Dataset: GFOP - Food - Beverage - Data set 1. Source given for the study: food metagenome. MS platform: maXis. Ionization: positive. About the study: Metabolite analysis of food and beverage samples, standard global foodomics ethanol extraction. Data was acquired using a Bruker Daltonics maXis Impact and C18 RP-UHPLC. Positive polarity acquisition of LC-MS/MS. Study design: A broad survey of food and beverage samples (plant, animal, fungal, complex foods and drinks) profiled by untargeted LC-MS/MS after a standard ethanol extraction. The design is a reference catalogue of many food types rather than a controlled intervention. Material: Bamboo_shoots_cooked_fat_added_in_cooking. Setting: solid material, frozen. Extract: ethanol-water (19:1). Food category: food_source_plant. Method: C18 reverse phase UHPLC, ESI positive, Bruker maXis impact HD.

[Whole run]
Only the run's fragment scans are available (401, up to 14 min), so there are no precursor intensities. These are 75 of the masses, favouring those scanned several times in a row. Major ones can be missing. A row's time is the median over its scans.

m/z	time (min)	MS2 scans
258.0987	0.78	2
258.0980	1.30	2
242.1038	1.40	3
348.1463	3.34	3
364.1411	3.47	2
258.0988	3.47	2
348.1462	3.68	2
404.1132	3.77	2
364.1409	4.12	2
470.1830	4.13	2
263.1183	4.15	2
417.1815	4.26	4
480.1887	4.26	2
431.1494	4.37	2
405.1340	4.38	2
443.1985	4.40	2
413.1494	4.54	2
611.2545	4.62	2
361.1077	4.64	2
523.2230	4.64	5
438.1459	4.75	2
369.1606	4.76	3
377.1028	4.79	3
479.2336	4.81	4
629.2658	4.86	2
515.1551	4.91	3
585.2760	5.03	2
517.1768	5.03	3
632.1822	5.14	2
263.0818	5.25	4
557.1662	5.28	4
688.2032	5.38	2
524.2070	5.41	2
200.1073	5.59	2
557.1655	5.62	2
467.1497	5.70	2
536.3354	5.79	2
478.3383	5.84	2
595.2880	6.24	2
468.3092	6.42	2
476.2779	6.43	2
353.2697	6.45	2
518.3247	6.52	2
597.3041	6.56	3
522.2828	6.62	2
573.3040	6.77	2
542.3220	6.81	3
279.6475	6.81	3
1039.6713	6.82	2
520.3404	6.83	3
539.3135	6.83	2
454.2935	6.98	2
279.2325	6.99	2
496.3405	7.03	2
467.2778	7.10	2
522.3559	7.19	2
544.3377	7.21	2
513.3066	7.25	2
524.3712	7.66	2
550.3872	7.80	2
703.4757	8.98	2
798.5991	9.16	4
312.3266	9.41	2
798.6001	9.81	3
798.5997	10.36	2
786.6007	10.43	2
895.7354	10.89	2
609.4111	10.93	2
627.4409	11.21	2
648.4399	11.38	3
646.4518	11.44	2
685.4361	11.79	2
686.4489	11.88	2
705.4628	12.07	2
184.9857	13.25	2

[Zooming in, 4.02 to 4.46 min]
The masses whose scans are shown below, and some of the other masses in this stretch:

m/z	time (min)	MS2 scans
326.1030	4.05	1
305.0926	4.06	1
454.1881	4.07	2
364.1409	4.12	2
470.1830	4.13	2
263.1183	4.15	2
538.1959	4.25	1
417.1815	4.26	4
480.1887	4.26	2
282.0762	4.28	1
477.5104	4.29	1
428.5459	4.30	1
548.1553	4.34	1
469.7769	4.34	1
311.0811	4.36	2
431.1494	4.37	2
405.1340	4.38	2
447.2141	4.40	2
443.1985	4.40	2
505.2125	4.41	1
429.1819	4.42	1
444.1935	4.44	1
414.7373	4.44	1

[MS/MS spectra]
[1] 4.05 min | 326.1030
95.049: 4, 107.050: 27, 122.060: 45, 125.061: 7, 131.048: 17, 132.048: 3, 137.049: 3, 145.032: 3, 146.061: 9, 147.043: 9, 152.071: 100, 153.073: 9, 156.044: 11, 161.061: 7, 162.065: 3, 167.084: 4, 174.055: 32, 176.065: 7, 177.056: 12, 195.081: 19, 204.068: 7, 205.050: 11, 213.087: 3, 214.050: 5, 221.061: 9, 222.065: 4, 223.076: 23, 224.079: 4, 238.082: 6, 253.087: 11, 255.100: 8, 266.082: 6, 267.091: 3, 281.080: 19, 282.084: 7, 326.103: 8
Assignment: Tentative composition C18H16NO5+.
Fragment ions: 95.049 = C6H7O+ | 107.050 = C7H7O+ | 122.060 = C7H8NO+ | 146.061 = C9H8NO+ | 152.071 = C8H10NO2+ | 156.044 = C10H6NO+ | 174.055 = C10H8NO2+ | 195.081 = C14H11O+ | 205.050 = C11H9O4+ | 214.050 = C12H8NO3+ | 221.061 = C15H9O2+ | 223.076 = C15H11O2+ | 253.087 = C16H13O3+ loss of C2H3NO2 | 266.082 = C16H12NO3+ loss of C2H4O2 | 326.103 = precursor

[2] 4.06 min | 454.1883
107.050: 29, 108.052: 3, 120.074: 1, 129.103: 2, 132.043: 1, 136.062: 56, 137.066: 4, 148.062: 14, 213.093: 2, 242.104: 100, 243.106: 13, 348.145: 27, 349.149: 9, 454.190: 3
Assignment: Fragments with one fitting formula: 148.062 C6H6N5+, 136.062 C5H6N5+, 107.050 C7H7O+. Commonly read as 136.062 (protonated adenine), though other structures fit.

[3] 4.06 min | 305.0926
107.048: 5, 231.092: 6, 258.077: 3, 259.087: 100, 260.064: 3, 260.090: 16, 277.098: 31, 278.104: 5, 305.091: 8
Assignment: C18H13N2O3+; most likely C18H12N2O3 as [M+H]+. No structure assigned.
Candidates for C18H12N2O3 [M+H]+, with the chance of each: O=C(O)c1cc2c([nH]c3ccccc32)c(-c2ccc(O)cc2)n1, p=0.47 | O=C(O)c1cc2c([nH]c3ccccc32)c(-c2cccc(O)c2)n1, p=0.13 | 6-phenoxy-9H-pyrido[3,4-b]indole-3-carboxylic acid, O=C(O)c1cc2c(cn1)[nH]c1ccc(Oc3ccccc3)cc12, p=0.05 | not listed, p=0.35
Fragment ions: 231.092 = C16H11N2+ loss of C2H2O3 | 259.087 = C17H11N2O+ loss of CH2O2 | 277.098 = C17H13N2O2+ loss of CO | 305.091 = precursor

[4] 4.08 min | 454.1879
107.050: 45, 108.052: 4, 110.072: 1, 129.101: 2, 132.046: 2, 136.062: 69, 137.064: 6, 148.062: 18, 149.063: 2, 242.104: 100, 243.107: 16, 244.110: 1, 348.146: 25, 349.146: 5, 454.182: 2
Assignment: Fragments with one fitting formula: 148.062 C6H6N5+, 136.062 C5H6N5+, 107.050 C7H7O+. Commonly read as 136.062 (protonated adenine), though other structures fit.

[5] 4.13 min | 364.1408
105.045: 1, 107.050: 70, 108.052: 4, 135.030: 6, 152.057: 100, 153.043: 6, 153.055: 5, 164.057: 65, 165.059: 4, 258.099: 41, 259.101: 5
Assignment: Tentative composition C18H22NO7+. This scan alone may not settle the call.

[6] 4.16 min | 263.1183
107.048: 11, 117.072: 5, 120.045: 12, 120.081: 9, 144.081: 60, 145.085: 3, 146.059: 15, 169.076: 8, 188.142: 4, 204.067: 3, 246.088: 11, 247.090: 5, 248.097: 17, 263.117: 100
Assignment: Formula candidates: C17H15N2O+, score 0.97. Top candidate: [M+H]+ of C17H14N2O. If C17H15N2O+: assigned product ions: 169.076 C11H9N2+, 144.081 C10H10N+, 120.081 C8H10N+, 120.045 C7H6NO+.

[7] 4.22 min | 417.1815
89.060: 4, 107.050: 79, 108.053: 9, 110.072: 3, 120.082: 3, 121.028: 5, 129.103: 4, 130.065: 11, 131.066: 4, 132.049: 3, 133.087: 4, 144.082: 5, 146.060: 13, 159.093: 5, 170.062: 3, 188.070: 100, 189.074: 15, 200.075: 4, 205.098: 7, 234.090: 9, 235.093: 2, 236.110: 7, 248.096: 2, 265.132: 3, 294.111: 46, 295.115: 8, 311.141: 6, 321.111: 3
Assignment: C25H25N2O4+; most likely C25H24N2O4 as [M+H]+. No structure assigned.

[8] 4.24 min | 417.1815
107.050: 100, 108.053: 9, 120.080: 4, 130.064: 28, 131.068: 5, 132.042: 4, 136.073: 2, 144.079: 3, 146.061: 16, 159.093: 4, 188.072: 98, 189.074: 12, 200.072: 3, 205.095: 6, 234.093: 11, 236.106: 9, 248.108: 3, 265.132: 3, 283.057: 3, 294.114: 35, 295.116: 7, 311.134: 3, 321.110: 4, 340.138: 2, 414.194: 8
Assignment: C25H25N2O4+; most likely C25H24N2O4 as [M+H]+. No structure assigned.
Fragment ions: 107.050 = C7H7O+ | 146.061 = C9H8NO+ | 159.093 = C10H11N2+ | 188.072 = C11H10NO2+ | 234.093 = C16H12NO+ | 294.114 = C18H16NO3+

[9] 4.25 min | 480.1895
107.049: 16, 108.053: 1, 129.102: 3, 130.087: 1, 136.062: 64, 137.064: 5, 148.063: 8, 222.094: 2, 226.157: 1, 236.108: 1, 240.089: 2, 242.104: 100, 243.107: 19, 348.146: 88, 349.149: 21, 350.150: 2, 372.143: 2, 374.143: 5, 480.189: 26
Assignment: Fragments with one fitting formula: 136.062 C5H6N5+, 107.049 C7H7O+. Commonly read as 136.062 (protonated adenine), though other structures fit.

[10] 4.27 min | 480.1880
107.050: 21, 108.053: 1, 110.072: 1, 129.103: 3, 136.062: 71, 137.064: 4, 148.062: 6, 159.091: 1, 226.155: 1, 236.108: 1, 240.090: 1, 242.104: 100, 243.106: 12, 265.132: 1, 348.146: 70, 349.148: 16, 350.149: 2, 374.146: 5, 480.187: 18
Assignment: Neutral losses: C5H8O4 to 348.146. Fragments with one fitting formula: 148.062 C6H6N5+, 136.062 C5H6N5+, 107.050 C7H7O+. Commonly read as 136.062 (protonated adenine), though other structures fit.

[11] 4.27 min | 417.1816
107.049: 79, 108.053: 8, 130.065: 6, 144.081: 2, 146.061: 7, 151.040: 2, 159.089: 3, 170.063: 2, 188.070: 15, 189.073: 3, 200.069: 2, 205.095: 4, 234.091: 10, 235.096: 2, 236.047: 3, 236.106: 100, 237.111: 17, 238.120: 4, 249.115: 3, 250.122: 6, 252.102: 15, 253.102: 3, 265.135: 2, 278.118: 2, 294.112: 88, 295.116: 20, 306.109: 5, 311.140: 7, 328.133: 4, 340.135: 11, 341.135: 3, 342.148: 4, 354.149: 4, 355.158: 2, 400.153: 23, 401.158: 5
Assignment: C25H25N2O4+; most likely C25H24N2O4 as [M+H]+. No structure assigned.

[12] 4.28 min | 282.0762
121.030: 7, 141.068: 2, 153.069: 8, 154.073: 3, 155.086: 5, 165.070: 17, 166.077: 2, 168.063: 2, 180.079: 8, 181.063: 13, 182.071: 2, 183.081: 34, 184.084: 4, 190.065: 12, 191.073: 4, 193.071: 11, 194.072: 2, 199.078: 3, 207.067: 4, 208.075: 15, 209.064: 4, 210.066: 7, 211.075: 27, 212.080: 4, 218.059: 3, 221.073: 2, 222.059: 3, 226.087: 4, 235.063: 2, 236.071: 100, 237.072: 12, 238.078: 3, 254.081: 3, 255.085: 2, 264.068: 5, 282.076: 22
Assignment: The ion is C16H12NO4+.
Fragment ions: 121.030 = C7H5O2+ | 165.070 = C13H9+ | 183.081 = C13H11O+ loss of C3HNO3 | 190.065 = C14H8N+ loss of C2H4O4 | 236.071 = C15H10NO2+ loss of CH2O2 | 282.076 = precursor

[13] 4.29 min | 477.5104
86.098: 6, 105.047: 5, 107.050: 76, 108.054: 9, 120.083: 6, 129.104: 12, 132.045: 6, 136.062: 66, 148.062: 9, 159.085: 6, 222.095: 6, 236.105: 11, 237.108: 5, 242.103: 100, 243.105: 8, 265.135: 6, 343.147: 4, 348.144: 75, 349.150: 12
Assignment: Fragments with one fitting formula: 148.062 C6H6N5+, 136.062 C5H6N5+, 107.050 C7H7O+. Commonly read as 136.062 (protonated adenine), though other structures fit.

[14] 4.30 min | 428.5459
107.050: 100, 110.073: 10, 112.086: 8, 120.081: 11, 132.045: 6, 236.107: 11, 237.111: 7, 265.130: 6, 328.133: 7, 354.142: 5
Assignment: Fragments with one fitting formula: 132.045 C8H6NO+, 120.081 C8H10N+, 107.050 C7H7O+.

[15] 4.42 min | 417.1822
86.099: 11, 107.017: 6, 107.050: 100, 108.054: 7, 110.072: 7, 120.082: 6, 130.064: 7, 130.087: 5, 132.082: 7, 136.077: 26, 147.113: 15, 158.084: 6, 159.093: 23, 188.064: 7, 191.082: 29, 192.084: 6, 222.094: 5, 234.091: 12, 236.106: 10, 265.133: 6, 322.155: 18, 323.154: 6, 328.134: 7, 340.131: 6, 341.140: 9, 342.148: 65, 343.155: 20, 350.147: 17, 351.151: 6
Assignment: Tentative composition C25H25N2O4+. This scan alone may not settle the call.
Fragment ions: 107.050 = C7H7O+ | 120.082 = C8H10N+ | 130.087 = C6H12NO2+ | 132.082 = C9H10N+ | 136.077 = C8H10NO+ | 147.113 = C6H15N2O2+ | 159.093 = C10H11N2+ | 191.082 = C10H11N2O2+ | 328.134 = C22H18NO2+ loss of C3H7NO2

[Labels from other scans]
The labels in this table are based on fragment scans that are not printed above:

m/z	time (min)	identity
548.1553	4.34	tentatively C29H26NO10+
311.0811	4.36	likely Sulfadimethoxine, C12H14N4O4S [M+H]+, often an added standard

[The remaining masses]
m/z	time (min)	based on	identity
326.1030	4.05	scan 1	tentatively C18H16NO5+
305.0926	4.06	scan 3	probably C18H12N2O3 [M+H]+
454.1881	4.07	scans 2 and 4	unknown
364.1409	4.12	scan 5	tentatively C18H22NO7+
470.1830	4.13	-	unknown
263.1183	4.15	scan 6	unknown
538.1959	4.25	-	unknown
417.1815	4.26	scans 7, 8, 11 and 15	probably C25H24N2O4 [M+H]+
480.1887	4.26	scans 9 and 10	unknown
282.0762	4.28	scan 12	C16H12NO4+
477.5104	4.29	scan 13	unknown
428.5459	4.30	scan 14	unknown
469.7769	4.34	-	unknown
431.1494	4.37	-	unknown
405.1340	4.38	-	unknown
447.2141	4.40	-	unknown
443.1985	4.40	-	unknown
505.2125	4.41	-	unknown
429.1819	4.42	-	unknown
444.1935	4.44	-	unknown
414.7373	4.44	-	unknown